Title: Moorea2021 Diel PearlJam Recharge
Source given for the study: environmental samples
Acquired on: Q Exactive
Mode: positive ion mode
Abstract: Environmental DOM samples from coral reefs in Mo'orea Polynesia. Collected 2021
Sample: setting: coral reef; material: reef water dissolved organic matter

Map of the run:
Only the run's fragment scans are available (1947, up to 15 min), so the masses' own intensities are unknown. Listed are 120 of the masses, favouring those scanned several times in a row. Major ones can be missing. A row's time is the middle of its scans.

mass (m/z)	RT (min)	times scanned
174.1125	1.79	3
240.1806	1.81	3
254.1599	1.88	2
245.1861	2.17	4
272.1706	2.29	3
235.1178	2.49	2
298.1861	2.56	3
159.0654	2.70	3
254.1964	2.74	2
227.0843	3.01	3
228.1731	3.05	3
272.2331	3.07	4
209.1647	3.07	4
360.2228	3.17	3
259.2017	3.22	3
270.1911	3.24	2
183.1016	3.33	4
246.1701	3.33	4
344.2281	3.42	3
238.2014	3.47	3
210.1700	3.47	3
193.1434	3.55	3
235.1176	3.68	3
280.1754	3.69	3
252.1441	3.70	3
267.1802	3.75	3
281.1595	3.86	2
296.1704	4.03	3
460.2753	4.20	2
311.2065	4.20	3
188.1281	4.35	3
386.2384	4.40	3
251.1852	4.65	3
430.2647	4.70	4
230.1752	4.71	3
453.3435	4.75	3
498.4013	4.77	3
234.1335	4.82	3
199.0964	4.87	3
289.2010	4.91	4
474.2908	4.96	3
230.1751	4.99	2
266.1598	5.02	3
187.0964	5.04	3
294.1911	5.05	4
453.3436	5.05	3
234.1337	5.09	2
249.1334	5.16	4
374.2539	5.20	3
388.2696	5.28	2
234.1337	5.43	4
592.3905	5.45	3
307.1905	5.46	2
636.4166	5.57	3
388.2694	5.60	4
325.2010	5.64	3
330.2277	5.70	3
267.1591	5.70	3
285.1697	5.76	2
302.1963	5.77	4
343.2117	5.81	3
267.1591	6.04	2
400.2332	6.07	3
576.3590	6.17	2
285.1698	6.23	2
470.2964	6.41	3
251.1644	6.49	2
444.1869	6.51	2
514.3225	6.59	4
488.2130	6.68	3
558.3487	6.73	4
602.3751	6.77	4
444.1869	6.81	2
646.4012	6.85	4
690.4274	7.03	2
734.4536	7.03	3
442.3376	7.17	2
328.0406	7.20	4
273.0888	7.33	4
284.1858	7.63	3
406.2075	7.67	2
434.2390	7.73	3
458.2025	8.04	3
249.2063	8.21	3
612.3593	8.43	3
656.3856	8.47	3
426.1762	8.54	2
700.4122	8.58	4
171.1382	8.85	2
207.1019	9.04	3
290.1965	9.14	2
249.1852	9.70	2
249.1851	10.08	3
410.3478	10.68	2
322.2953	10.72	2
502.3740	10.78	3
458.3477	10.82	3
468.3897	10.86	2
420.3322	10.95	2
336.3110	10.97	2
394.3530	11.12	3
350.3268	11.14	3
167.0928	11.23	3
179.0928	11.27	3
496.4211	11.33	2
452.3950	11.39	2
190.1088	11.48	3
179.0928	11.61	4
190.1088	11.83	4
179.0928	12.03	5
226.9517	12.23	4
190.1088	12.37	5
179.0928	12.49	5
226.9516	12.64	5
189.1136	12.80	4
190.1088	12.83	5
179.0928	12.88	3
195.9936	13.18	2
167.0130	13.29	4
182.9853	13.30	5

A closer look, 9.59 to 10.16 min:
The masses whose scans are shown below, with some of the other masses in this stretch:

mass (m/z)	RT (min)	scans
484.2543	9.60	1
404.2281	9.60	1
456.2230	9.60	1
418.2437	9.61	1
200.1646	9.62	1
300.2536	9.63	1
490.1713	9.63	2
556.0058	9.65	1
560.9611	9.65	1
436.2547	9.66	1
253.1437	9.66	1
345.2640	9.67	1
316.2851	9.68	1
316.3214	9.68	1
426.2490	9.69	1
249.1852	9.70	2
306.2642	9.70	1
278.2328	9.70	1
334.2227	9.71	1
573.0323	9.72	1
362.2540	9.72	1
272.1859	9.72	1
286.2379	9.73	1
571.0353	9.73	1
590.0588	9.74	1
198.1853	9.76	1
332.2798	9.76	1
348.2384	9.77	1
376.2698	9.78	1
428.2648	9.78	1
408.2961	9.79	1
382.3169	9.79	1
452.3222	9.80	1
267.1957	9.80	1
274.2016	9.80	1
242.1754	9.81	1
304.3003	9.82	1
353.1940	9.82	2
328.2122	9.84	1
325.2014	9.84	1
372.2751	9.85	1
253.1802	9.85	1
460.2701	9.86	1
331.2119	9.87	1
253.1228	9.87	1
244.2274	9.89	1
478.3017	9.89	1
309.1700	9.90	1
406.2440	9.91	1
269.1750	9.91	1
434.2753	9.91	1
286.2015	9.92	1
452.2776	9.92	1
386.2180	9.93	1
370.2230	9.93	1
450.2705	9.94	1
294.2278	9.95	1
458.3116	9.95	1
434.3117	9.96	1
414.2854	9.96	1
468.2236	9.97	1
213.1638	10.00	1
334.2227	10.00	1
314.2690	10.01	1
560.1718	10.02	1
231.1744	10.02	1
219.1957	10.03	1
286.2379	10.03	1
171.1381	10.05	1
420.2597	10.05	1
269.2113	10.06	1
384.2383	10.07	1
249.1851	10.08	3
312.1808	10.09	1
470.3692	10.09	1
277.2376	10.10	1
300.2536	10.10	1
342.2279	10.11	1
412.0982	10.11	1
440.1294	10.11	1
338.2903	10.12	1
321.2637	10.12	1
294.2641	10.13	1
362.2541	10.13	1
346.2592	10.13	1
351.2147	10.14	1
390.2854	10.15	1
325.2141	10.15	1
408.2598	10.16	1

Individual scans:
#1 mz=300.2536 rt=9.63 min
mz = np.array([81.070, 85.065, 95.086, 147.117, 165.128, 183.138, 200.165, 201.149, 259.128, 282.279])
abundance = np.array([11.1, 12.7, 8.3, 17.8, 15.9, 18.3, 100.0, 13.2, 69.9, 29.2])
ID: Ion formula probably C17H34NO3+. Estimated probability 0.88.
Peak assignments: 81.070 = C6H9+ | 85.065 = C5H9O+ | 95.086 = C7H11+ | 147.117 = C11H15+ | 165.128 = C11H17O+ | 183.138 = C11H19O2+ | 200.165 = C11H22NO2+ | 201.149 = C11H21O3+

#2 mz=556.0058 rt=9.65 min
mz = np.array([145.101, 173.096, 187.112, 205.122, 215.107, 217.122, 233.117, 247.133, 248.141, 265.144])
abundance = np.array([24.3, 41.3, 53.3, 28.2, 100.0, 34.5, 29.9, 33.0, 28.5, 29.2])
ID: Low-mass fragments fit 145.101 C11H13+.

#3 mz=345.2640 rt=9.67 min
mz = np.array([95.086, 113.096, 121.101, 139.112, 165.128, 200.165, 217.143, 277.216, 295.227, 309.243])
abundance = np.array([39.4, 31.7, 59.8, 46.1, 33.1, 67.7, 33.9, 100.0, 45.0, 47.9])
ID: A weak lead: FA 18:1;O3 methyl ester, C19H36O5, [M+H]+. Estimated probability 0.52.
Peak assignments: 95.086 = C7H11+ | 113.096 = C7H13O+ | 121.101 = C9H13+ | 139.112 = C9H15O+ | 165.128 = C11H17O+ | 217.143 = C11H21O4+ | 277.216 = C18H29O2+ | 295.227 = C18H31O3+ | 309.243 = C19H33O3+

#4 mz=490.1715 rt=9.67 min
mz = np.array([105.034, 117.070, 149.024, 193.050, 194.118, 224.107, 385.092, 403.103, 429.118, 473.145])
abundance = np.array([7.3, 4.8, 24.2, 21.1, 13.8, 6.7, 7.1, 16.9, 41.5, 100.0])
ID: Ion C24H28NO10+, likely [M+NH4]+ of C24H24O10; structure open. Estimated probability 0.96.
Candidates for C24H24O10 [M+NH4]+, with the chance of each: O=C1OCCOCCOC(=O)c2ccc(cc2)C(=O)OCCOCCOC(=O)c2ccc1cc2: 0.22 | O=C1OCCOCCOC(=O)c2cccc(c2)C(=O)OCCOCCOC(=O)c2cccc1c2: 0.13 | O=C1OCCOCCOC(=O)c2ccccc2C(=O)OCCOCCOC(=O)c2ccccc21: 0.05 | none of these: 0.60
Peak assignments: 105.034 = C7H5O+ | 117.070 = C9H9+ | 149.024 = C8H5O3+ | 193.050 = C10H9O4+ | 194.118 = C11H16NO2+ | 224.107 = C15H14NO+ | 385.092 = C20H17O8+ | 403.103 = C20H19O9+ | 429.118 = C22H21O9+ | 473.145 = C24H25O10+

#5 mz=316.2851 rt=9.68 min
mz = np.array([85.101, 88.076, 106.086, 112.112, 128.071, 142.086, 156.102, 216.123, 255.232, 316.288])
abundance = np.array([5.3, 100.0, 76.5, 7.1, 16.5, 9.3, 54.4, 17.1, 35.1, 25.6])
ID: [M+H]+ of C18H37NO3; a weak lead is N,N-bis(2-hydroxyethyl)tetradecanamide, CCCCCCCCCCCCCC(=O)N(CCO)CCO or something close to it. Estimated probability 0.60. Likely class: Fatty Acyls.
Peak assignments: 85.101 = C6H13+ | 88.076 = C4H10NO+ | 106.086 = C4H12NO2+ | 112.112 = C7H14N+ | 128.071 = C6H10NO2+ | 142.086 = C7H12NO2+ | 156.102 = C8H14NO2+ | 255.232 = C16H31O2+ | 316.288 = C18H38NO3+ (precursor)

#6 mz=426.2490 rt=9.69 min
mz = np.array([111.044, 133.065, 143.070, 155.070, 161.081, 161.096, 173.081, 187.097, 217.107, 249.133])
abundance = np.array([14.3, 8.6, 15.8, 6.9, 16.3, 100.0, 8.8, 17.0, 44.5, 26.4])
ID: Ion C22H36NO7+, likely [M+NH4]+ of C22H32O7; structure open. Estimated probability 0.93.
Peak assignments: 111.044 = C6H7O2+ | 133.065 = C9H9O+ | 143.070 = C7H11O3+ | 155.070 = C8H11O3+ | 161.081 = C7H13O4+ | 161.096 = C11H13O+ | 173.081 = C8H13O4+ | 187.097 = C9H15O4+ | 217.107 = C10H17O5+ | 249.133 = C11H21O6+

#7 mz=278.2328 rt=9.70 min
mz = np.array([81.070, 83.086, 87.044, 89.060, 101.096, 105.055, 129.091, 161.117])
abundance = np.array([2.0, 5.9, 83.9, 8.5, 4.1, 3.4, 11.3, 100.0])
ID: Ion formula probably C14H32NO4+. Another ion of the same compound would help confirm this. Estimated probability 0.56.
Peak assignments: 83.086 = C6H11+ | 87.044 = C4H7O2+ | 101.096 = C6H13O+ | 129.091 = C7H13O2+ | 161.117 = C8H17O3+

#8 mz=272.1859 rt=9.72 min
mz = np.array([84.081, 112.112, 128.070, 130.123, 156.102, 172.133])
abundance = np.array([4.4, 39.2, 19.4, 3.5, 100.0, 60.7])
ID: Ion C14H26NO4+, likely [M+H]+ of C14H25NO4; structure open. Estimated probability 0.98. Likely class: Piperidines.
Candidates for C14H25NO4 [M+H]+, with the chance of each: CC(=O)OCCC1CCCCN1C(=O)OC(C)(C)C: 0.28 | butan-2-yl 2-(2-acetyloxyethyl)piperidine-1-carboxylate, CCC(C)OC(=O)N1CCCCC1CCOC(C)=O (in silico): 0.03 | none of these: 0.69
Peak assignments: 84.081 = C5H10N+ | 112.112 = C7H14N+ | 128.070 = C6H10NO2+ | 156.102 = C8H14NO2+ | 172.133 = C9H18NO2+

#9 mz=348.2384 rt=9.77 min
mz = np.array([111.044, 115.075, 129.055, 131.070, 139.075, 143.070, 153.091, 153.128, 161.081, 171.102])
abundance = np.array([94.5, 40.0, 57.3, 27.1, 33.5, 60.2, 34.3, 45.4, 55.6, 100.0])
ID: The ion is C17H34NO6+. Estimated probability 0.99.
Peak assignments: 111.044 = C6H7O2+ | 115.075 = C6H11O2+ | 129.055 = C6H9O3+ | 131.070 = C6H11O3+ | 139.075 = C8H11O2+ | 143.070 = C7H11O3+ | 153.091 = C9H13O2+ | 153.128 = C10H17O+ | 161.081 = C7H13O4+ | 171.102 = C9H15O3+

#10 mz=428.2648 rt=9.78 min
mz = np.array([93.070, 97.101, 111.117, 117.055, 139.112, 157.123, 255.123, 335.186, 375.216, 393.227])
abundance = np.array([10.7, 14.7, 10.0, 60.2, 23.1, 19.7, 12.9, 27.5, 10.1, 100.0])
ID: Ion C22H38NO7+, likely [M+NH4]+ of C22H34O7; structure open. Estimated probability 0.96.
Peak assignments: 93.070 = C7H9+ | 97.101 = C7H13+ | 111.117 = C8H15+ | 117.055 = C5H9O3+ | 139.112 = C9H15O+ | 157.123 = C9H17O2+ | 255.123 = C13H19O5+ | 335.186 = C19H27O5+ | 375.216 = C22H31O5+ | 393.227 = C22H33O6+

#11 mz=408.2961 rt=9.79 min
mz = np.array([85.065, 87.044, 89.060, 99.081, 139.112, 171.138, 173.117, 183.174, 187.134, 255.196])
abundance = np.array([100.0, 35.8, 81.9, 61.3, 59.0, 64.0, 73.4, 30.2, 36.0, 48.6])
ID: Ion C20H42NO7+, likely [M+NH4]+ of C20H38O7; structure open. Estimated probability 0.72.
Peak assignments: 85.065 = C5H9O+ | 87.044 = C4H7O2+ | 89.060 = C4H9O2+ | 99.081 = C6H11O+ | 139.112 = C9H15O+ | 171.138 = C10H19O2+ | 173.117 = C9H17O3+ | 183.174 = C12H23O+ | 187.134 = C10H19O3+

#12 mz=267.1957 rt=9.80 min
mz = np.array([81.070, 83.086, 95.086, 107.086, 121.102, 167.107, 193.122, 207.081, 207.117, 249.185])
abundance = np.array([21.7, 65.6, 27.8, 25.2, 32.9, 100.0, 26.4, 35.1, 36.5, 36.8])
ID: The ion is C16H27O3+. Estimated probability 1.00.
Peak assignments: 81.070 = C6H9+ | 83.086 = C6H11+ | 95.086 = C7H11+ | 107.086 = C8H11+ | 121.102 = C9H13+ | 167.107 = C10H15O2+ | 193.122 = C12H17O2+ | 249.185 = C16H25O2+

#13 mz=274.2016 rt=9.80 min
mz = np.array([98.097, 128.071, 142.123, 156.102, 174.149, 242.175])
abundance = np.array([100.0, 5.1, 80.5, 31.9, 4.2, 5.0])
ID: The ion is C14H28NO4+. Estimated probability 0.97.
Peak assignments: 98.097 = C6H12N+ | 128.071 = C6H10NO2+ | 142.123 = C8H16NO+ | 156.102 = C8H14NO2+ | 174.149 = C9H20NO2+ | 242.175 = C13H24NO3+

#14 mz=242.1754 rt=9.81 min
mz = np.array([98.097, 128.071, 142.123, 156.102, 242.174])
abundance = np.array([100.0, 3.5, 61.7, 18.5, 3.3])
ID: Ion C13H24NO3+, likely [M+H]+ of C13H23NO3; structure open. Estimated probability 0.93.
Peak assignments: 98.097 = C6H12N+ | 142.123 = C8H16NO+ | 156.102 = C8H14NO2+ | 242.174 = C13H24NO3+ (precursor)

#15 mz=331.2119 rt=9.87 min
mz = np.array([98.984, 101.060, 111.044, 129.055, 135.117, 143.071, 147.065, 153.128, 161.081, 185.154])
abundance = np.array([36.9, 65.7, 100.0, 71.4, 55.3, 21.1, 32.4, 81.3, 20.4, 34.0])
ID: Ion C17H31O6+, likely [M+H]+ of C17H30O6; structure open. Estimated probability 0.98. Likely class: Fatty Acyls.
Peak assignments: 101.060 = C5H9O2+ | 111.044 = C6H7O2+ | 129.055 = C6H9O3+ | 135.117 = C10H15+ | 143.071 = C7H11O3+ | 147.065 = C6H11O4+ | 153.128 = C10H17O+ | 161.081 = C7H13O4+ | 185.154 = C11H21O2+

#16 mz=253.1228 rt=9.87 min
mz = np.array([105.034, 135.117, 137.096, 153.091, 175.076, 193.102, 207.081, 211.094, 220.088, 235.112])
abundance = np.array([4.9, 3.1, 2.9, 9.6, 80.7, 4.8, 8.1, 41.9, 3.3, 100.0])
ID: Ion C17H17O2+, likely [M+H]+ of C17H16O2; structure open. Estimated probability 0.96.
Peak assignments: 105.034 = C7H5O+ | 153.091 = C9H13O2+ | 175.076 = C11H11O2+ | 193.102 = C15H13+ | 207.081 = C15H11O+ | 235.112 = C17H15O+

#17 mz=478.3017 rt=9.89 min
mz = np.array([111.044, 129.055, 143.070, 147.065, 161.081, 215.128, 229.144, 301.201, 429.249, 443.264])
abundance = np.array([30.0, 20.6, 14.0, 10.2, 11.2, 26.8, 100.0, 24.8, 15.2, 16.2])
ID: Ion C23H44NO9+, likely [M+NH4]+ of C23H40O9; structure open. Estimated probability 0.99.
Peak assignments: 111.044 = C6H7O2+ | 129.055 = C6H9O3+ | 143.070 = C7H11O3+ | 147.065 = C6H11O4+ | 161.081 = C7H13O4+ | 215.128 = C11H19O4+ | 229.144 = C12H21O4+ | 301.201 = C16H29O5+ | 429.249 = C22H37O8+ | 443.264 = C23H39O8+

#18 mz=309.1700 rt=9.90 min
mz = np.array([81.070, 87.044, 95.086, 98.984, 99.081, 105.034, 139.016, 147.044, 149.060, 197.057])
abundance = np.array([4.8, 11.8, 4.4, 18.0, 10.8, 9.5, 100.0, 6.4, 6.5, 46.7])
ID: Low-mass fragments fit 99.081 C6H11O+, 87.044 C4H7O2+.

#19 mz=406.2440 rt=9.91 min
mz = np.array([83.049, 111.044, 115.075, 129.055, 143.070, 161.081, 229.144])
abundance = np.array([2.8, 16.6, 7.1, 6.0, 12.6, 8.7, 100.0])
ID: Ion C19H36NO8+, likely [M+NH4]+ of C19H32O8; structure open. Estimated probability 0.99.
Candidates for C19H32O8 [M+NH4]+, with the chance of each: COC(=O)CCCCC(=O)OCC(C)(C)COC(=O)CCCCC(=O)OC (in silico): 0.12 | none of these: 0.88
Peak assignments: 111.044 = C6H7O2+ | 115.075 = C6H11O2+ | 129.055 = C6H9O3+ | 143.070 = C7H11O3+ | 161.081 = C7H13O4+ | 229.144 = C12H21O4+

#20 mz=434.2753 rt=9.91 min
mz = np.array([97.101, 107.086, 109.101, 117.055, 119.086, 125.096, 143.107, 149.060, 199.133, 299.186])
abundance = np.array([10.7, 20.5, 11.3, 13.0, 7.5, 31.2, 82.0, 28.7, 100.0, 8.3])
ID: Ion C21H40NO8+, likely [M+NH4]+ of C21H36O8; structure open. Estimated probability 0.96.
Peak assignments: 97.101 = C7H13+ | 107.086 = C8H11+ | 109.101 = C8H13+ | 117.055 = C5H9O3+ | 119.086 = C9H11+ | 125.096 = C8H13O+ | 143.107 = C8H15O2+ | 149.060 = C9H9O2+ | 199.133 = C11H19O3+ | 299.186 = C16H27O5+

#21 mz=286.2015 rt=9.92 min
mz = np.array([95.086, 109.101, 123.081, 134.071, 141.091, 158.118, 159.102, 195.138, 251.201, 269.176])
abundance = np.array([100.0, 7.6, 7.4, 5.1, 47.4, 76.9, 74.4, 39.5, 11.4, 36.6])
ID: The ion is C15H28NO4+. Estimated probability 1.00.
Peak assignments: 95.086 = C7H11+ | 109.101 = C8H13+ | 123.081 = C8H11O+ | 141.091 = C8H13O2+ | 158.118 = C8H16NO2+ | 159.102 = C8H15O3+ | 195.138 = C12H19O2+ | 269.176 = C15H25O4+

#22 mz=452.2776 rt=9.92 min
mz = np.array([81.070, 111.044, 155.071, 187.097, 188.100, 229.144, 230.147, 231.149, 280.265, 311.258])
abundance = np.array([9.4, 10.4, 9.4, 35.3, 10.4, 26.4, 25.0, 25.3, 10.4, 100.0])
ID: [M+H]+ of LPE 16:1, C21H42NO7P (rule-based lipid annotation). Double-bond position and branching are not determined.
Peak assignments: 81.070 = C6H9+ | 111.044 = C6H7O2+ | 155.071 = C8H11O3+ | 187.097 = C9H15O4+ | 229.144 = C12H21O4+ | 280.265 = C18H34NO+ | 311.258 = C19H35O3+

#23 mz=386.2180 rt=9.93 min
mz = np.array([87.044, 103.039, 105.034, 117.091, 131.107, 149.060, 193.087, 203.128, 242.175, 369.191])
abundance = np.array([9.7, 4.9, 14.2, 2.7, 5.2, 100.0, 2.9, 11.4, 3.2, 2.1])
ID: Ion C19H32NO7+, likely [M+NH4]+ of C19H28O7; structure open. Estimated probability 1.00.
Peak assignments: 87.044 = C4H7O2+ | 103.039 = C4H7O3+ | 105.034 = C7H5O+ | 131.107 = C7H15O2+ | 149.060 = C9H9O2+ | 203.128 = C10H19O4+

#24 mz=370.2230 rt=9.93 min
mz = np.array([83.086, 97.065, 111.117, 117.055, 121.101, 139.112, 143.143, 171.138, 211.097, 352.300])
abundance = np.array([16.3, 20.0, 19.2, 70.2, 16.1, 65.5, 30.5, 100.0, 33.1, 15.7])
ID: Ion formula probably C19H32NO6+. Estimated probability 0.81.
Peak assignments: 83.086 = C6H11+ | 97.065 = C6H9O+ | 111.117 = C8H15+ | 117.055 = C5H9O3+ | 121.101 = C9H13+ | 139.112 = C9H15O+ | 143.143 = C9H19O+ | 171.138 = C10H19O2+ | 211.097 = C11H15O4+

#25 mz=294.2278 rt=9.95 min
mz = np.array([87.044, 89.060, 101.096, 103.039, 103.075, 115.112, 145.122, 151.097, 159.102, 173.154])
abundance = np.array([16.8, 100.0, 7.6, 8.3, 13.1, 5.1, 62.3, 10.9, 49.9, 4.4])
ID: Ion C14H32NO5+, likely [M+NH4]+ of C14H28O5; structure open. Estimated probability 0.99.
Candidates for C14H28O5 [M+NH4]+, with the chance of each: butyl 2-[2-(2-butoxyethoxy)ethoxy]acetate, CCCCOCCOCCOCC(=O)OCCCC: 0.07 | 1-[2-[2-[2-(2-ethenoxyethoxy)ethoxy]ethoxy]ethoxy]butane, C=COCCOCCOCCOCCOCCCC: 0.05 | none of these: 0.88
Peak assignments: 87.044 = C4H7O2+ | 89.060 = C4H9O2+ | 101.096 = C6H13O+ | 103.039 = C4H7O3+ | 103.075 = C5H11O2+ | 115.112 = C7H15O+ | 145.122 = C8H17O2+ | 151.097 = C6H15O4+ | 159.102 = C8H15O3+ | 173.154 = C10H21O2+

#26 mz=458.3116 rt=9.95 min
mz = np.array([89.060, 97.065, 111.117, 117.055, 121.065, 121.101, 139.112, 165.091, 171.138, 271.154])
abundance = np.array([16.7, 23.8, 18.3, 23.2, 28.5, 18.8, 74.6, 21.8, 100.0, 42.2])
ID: Ion C24H44NO7+, likely [M+NH4]+ of C24H40O7; structure open. Estimated probability 0.98.
Peak assignments: 97.065 = C6H9O+ | 111.117 = C8H15+ | 117.055 = C5H9O3+ | 121.065 = C8H9O+ | 121.101 = C9H13+ | 139.112 = C9H15O+ | 165.091 = C10H13O2+ | 171.138 = C10H19O2+ | 271.154 = C14H23O5+

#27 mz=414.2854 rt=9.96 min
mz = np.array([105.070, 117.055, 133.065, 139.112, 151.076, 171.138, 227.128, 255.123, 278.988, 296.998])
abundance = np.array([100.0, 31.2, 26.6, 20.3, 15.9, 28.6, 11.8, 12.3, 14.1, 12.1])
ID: Ion C22H40NO6+, likely [M+NH4]+ of C22H36O6; structure open. Estimated probability 0.95.
Peak assignments: 105.070 = C8H9+ | 117.055 = C5H9O3+ | 133.065 = C9H9O+ | 139.112 = C9H15O+ | 151.076 = C9H11O2+ | 171.138 = C10H19O2+ | 227.128 = C12H19O4+ | 255.123 = C13H19O5+

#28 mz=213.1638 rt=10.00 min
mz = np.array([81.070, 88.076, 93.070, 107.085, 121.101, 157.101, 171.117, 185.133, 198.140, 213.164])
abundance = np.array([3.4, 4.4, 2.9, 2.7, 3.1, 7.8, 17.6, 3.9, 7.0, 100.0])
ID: The ion is C16H21+. Estimated probability 1.00.
Peak assignments: 81.070 = C6H9+ | 93.070 = C7H9+ | 107.085 = C8H11+ | 121.101 = C9H13+ | 157.101 = C12H13+ | 171.117 = C13H15+ | 185.133 = C14H17+ | 198.140 = C15H18+• | 213.164 = C16H21+ (precursor)

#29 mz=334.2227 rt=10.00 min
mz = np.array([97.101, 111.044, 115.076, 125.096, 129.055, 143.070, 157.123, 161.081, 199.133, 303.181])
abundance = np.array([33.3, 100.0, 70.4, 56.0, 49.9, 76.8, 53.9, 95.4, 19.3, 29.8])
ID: Ion C16H32NO6+, likely [M+NH4]+ of C16H28O6; structure open. Estimated probability 0.99.
Peak assignments: 97.101 = C7H13+ | 111.044 = C6H7O2+ | 115.076 = C6H11O2+ | 125.096 = C8H13O+ | 129.055 = C6H9O3+ | 143.070 = C7H11O3+ | 157.123 = C9H17O2+ | 161.081 = C7H13O4+ | 199.133 = C11H19O3+ | 303.181 = C15H27O6+

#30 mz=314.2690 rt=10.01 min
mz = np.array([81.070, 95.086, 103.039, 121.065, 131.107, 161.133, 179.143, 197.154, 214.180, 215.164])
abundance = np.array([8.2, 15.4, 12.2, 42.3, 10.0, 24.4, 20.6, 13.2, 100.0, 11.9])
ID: The ion is C18H36NO3+. Estimated probability 0.91.
Peak assignments: 81.070 = C6H9+ | 95.086 = C7H11+ | 103.039 = C4H7O3+ | 121.065 = C8H9O+ | 131.107 = C7H15O2+ | 161.133 = C12H17+ | 197.154 = C12H21O2+ | 214.180 = C12H24NO2+ | 215.164 = C12H23O3+

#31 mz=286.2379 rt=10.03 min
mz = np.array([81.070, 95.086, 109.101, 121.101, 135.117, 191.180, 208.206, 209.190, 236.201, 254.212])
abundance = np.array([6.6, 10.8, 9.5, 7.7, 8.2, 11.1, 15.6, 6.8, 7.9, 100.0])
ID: The ion is C16H32NO3+. Estimated probability 1.00.
Peak assignments: 81.070 = C6H9+ | 95.086 = C7H11+ | 109.101 = C8H13+ | 121.101 = C9H13+ | 135.117 = C10H15+ | 191.180 = C14H23+ | 208.206 = C14H26N+ | 209.190 = C14H25O+ | 236.201 = C15H26NO+ | 254.212 = C15H28NO2+

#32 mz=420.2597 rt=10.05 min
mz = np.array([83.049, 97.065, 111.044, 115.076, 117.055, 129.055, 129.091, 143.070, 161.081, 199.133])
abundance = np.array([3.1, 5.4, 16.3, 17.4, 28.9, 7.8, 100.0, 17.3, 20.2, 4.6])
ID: Ion formula probably C20H38NO8+. Estimated probability 0.81.
Peak assignments: 97.065 = C6H9O+ | 111.044 = C6H7O2+ | 115.076 = C6H11O2+ | 117.055 = C5H9O3+ | 129.055 = C6H9O3+ | 129.091 = C7H13O2+ | 143.070 = C7H11O3+ | 161.081 = C7H13O4+ | 199.133 = C11H19O3+

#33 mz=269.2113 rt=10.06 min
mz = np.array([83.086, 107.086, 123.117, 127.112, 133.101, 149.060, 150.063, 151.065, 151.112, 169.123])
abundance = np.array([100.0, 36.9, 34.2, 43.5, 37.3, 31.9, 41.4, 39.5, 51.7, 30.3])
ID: The ion is C16H29O3+. Estimated probability 0.98.
Peak assignments: 83.086 = C6H11+ | 107.086 = C8H11+ | 123.117 = C9H15+ | 127.112 = C8H15O+ | 133.101 = C10H13+ | 151.112 = C10H15O+ | 169.123 = C10H17O2+

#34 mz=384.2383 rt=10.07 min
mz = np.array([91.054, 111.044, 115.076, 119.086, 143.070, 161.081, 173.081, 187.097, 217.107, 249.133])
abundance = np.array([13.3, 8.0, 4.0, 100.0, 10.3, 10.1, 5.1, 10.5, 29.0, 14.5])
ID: The ion is C20H34NO6+. Estimated probability 0.99. Likely class: Benzene and substituted derivatives.
Peak assignments: 91.054 = C7H7+ | 111.044 = C6H7O2+ | 115.076 = C6H11O2+ | 119.086 = C9H11+ | 143.070 = C7H11O3+ | 161.081 = C7H13O4+ | 173.081 = C8H13O4+ | 187.097 = C9H15O4+ | 217.107 = C10H17O5+ | 249.133 = C11H21O6+

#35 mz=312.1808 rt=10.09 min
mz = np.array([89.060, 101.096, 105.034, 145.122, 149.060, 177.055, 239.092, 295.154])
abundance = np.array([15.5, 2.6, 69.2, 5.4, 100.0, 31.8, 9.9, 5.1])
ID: The ion is C16H26NO5+. Estimated probability 1.00. Likely class: Benzene and substituted derivatives.
Peak assignments: 89.060 = C4H9O2+ | 105.034 = C7H5O+ | 145.122 = C8H17O2+ | 149.060 = C9H9O2+ | 239.092 = C12H15O5+ | 295.154 = C16H23O5+

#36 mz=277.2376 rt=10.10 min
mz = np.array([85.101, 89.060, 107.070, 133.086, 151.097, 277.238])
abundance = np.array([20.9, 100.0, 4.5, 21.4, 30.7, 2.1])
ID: The ion is C15H33O4+. Estimated probability 1.00.
Peak assignments: 85.101 = C6H13+ | 107.070 = C4H11O3+ | 151.097 = C6H15O4+ | 277.238 = C15H33O4+ (precursor)

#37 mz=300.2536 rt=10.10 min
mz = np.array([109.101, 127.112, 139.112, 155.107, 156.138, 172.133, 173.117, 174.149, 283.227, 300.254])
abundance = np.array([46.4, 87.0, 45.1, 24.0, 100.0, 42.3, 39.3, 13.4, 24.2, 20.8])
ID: The ion is C17H34NO3+. Estimated probability 0.99.
Peak assignments: 109.101 = C8H13+ | 127.112 = C8H15O+ | 139.112 = C9H15O+ | 155.107 = C9H15O2+ | 156.138 = C9H18NO+ | 172.133 = C9H18NO2+ | 173.117 = C9H17O3+ | 174.149 = C9H20NO2+ | 283.227 = C17H31O3+ | 300.254 = C17H34NO3+ (precursor)

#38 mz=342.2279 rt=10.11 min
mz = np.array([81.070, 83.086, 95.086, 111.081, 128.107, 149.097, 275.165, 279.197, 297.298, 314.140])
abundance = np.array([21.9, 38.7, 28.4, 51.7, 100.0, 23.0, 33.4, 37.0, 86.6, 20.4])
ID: The ion is C18H32NO5+. Estimated probability 0.95.
Peak assignments: 81.070 = C6H9+ | 83.086 = C6H11+ | 95.086 = C7H11+ | 111.081 = C7H11O+ | 149.097 = C10H13O+ | 275.165 = C17H23O3+ | 279.197 = C17H27O3+

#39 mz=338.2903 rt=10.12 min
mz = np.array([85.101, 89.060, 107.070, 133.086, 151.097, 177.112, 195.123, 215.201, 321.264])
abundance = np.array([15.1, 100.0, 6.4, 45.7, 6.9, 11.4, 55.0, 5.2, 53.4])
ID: Ion C17H40NO5+, likely [M+NH4]+ of C17H36O5; structure open. Estimated probability 1.00. Likely class: Organooxygen compounds.
Candidates for C17H36O5 [M+NH4]+, with the chance of each: 2-[2-[2-(2-nonoxyethoxy)ethoxy]ethoxy]ethanol, CCCCCCCCCOCCOCCOCCOCCO: 0.34 | 2-[2-[2-[2-(7-methyloctoxy)ethoxy]ethoxy]ethoxy]ethanol, CC(C)CCCCCCOCCOCCOCCOCCO: 0.06 | none of these: 0.60
Peak assignments: 85.101 = C6H13+ | 107.070 = C4H11O3+ | 151.097 = C6H15O4+ | 195.123 = C8H19O5+ | 321.264 = C17H37O5+

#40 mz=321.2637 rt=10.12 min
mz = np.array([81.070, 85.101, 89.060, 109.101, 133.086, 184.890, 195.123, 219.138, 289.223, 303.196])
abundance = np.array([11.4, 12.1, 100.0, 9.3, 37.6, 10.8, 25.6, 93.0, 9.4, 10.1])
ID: Appears at about the same time as scan 39, and the two masses fit one molecule, C17H36O5, as [M+NH4]+ there and [M+H]+ here. That would make the ion C17H37O5+.
Candidates for C17H36O5 [M+H]+, with the chance of each: 2-[2-[2-(2-nonoxyethoxy)ethoxy]ethoxy]ethanol, CCCCCCCCCOCCOCCOCCOCCO: 0.19 | none of these: 0.81
Peak assignments: 81.070 = C6H9+ | 85.101 = C6H13+ | 109.101 = C8H13+ | 195.123 = C8H19O5+

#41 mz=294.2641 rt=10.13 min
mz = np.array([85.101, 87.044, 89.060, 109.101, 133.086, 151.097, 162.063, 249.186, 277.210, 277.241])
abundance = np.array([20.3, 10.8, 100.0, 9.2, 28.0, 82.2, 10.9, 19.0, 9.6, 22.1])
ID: Ion C15H36NO4+, likely [M+NH4]+ of C15H32O4; structure open. Estimated probability 0.94. Likely class: Organooxygen compounds.
Candidates for C15H32O4 [M+NH4]+, with the chance of each: 2-[2-(2-nonoxyethoxy)ethoxy]ethanol, CCCCCCCCCOCCOCCOCCO: 0.45 | 2-[2-[2-(7-methyloctoxy)ethoxy]ethoxy]ethanol, CC(C)CCCCCCOCCOCCOCCO: 0.04 | none of these: 0.51
Peak assignments: 85.101 = C6H13+ | 87.044 = C4H7O2+ | 109.101 = C8H13+ | 151.097 = C6H15O4+

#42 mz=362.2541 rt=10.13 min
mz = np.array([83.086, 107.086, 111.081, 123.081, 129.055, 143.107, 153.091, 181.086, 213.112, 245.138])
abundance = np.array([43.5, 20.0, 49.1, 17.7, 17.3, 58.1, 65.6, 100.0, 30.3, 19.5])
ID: Ion C18H36NO6+, likely [M+NH4]+ of C18H32O6; structure open. Estimated probability 0.95.
Peak assignments: 83.086 = C6H11+ | 107.086 = C8H11+ | 111.081 = C7H11O+ | 123.081 = C8H11O+ | 129.055 = C6H9O3+ | 143.107 = C8H15O2+ | 153.091 = C9H13O2+ | 181.086 = C10H13O3+ | 245.138 = C12H21O5+

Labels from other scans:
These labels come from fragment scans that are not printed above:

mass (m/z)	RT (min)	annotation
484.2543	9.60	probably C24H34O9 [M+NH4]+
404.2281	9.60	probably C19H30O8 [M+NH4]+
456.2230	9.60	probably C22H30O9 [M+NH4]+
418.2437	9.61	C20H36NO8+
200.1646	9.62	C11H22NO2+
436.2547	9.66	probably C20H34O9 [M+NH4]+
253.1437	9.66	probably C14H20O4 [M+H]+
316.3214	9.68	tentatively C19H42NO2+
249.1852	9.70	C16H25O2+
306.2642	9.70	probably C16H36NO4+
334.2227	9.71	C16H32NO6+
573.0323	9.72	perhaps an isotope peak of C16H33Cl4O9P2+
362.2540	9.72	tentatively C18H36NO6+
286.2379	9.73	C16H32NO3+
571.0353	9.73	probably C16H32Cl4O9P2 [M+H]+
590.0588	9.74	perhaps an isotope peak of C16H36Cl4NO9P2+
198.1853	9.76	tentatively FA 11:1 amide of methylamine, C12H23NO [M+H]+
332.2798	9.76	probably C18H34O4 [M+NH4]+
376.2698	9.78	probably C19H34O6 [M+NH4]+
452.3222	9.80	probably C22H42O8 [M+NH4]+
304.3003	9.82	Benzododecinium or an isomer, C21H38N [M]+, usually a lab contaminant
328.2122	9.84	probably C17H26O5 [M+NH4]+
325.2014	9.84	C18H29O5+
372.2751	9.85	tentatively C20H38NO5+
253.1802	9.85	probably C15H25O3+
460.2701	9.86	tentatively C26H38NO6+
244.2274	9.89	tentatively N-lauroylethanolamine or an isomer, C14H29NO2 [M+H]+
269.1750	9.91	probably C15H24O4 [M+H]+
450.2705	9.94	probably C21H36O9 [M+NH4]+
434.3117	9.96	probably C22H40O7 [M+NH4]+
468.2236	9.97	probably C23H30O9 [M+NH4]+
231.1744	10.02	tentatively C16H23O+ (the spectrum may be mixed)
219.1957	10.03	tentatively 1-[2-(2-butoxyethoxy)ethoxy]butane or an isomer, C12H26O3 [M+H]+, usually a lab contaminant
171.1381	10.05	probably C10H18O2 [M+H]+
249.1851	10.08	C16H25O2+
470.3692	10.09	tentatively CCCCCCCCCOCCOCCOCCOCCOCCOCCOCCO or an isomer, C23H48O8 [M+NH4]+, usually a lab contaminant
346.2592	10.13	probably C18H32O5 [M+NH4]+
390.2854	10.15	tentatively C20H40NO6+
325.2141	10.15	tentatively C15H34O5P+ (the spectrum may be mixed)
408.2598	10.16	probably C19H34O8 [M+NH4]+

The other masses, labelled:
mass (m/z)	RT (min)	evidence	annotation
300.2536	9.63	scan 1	tentatively C17H34NO3+
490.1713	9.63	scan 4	probably C24H24O10 [M+NH4]+
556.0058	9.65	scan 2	not assigned
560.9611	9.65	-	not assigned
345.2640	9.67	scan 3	tentatively FA 18:1;O3 methyl ester, C19H36O5 [M+H]+
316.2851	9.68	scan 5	tentatively N,N-bis(2-hydroxyethyl)tetradecanamide or an isomer, C18H37NO3 [M+H]+, usually a lab contaminant
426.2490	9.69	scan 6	probably C22H32O7 [M+NH4]+
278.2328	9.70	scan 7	tentatively C14H32NO4+
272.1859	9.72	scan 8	probably C14H25NO4 [M+H]+
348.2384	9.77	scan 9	C17H34NO6+
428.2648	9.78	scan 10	probably C22H34O7 [M+NH4]+
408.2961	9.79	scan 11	probably C20H38O7 [M+NH4]+
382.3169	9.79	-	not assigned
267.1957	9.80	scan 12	C16H27O3+
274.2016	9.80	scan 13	C14H28NO4+
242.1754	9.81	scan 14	probably C13H23NO3 [M+H]+
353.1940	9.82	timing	probably [M+Na]+ of the molecule that gives 331.2119 (C17H30O6)
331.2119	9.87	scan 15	probably C17H30O6 [M+H]+
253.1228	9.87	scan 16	probably C17H16O2 [M+H]+
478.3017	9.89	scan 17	probably C23H40O9 [M+NH4]+
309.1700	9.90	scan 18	not assigned
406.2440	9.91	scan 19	probably C19H32O8 [M+NH4]+
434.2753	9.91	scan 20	probably C21H36O8 [M+NH4]+
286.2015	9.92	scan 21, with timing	probably [M+NH4]+ of the molecule that gives 269.1750 (C15H24O4)
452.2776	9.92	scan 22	LPE 16:1, C21H42NO7P [M+H]+
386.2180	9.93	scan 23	probably C19H28O7 [M+NH4]+
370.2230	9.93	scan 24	tentatively C19H32NO6+
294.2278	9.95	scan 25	probably C14H28O5 [M+NH4]+
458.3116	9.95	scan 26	probably C24H40O7 [M+NH4]+
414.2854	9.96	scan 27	probably C22H36O6 [M+NH4]+
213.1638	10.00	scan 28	C16H21+
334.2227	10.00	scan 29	probably C16H28O6 [M+NH4]+
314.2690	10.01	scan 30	C18H36NO3+
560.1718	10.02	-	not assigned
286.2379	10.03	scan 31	C16H32NO3+
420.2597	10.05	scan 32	tentatively C20H38NO8+
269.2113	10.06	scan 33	C16H29O3+
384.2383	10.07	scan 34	C20H34NO6+
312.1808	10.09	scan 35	C16H26NO5+
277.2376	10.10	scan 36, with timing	probably [M+H]+ of the molecule that gives 294.2641 (C15H32O4)
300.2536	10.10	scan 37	C17H34NO3+
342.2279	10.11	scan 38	C18H32NO5+
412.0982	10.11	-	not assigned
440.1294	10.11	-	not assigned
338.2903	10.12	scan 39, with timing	probably [M+NH4]+ of the molecule that gives 321.2637 (C17H36O5)
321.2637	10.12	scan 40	probably C17H36O5 [M+H]+
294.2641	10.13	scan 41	probably C15H32O4 [M+NH4]+
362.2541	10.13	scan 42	probably C18H32O6 [M+NH4]+
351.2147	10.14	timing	probably [M+Na]+ of the molecule that gives 346.2592 (C18H32O5)

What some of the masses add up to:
- At 9.87 min, 2 masses probably come from one molecule, C17H30O6: 331.2119 [M+H]+ and 353.1940 [M+Na]+.
- At 9.91 min, 2 masses probably come from one molecule, C15H24O4: 269.1750 [M+H]+ and 286.2015 [M+NH4]+.
- At 10.12 min, 2 masses probably come from one molecule, C17H36O5: 321.2637 [M+H]+ and 338.2903 [M+NH4]+.
- At 10.13 min, 2 masses probably come from one molecule, C15H32O4: 294.2641 [M+NH4]+ and 277.2376 [M+H]+.
- At 10.13 min, 2 masses probably come from one molecule, C18H32O5: 346.2592 [M+NH4]+ and 351.2147 [M+Na]+.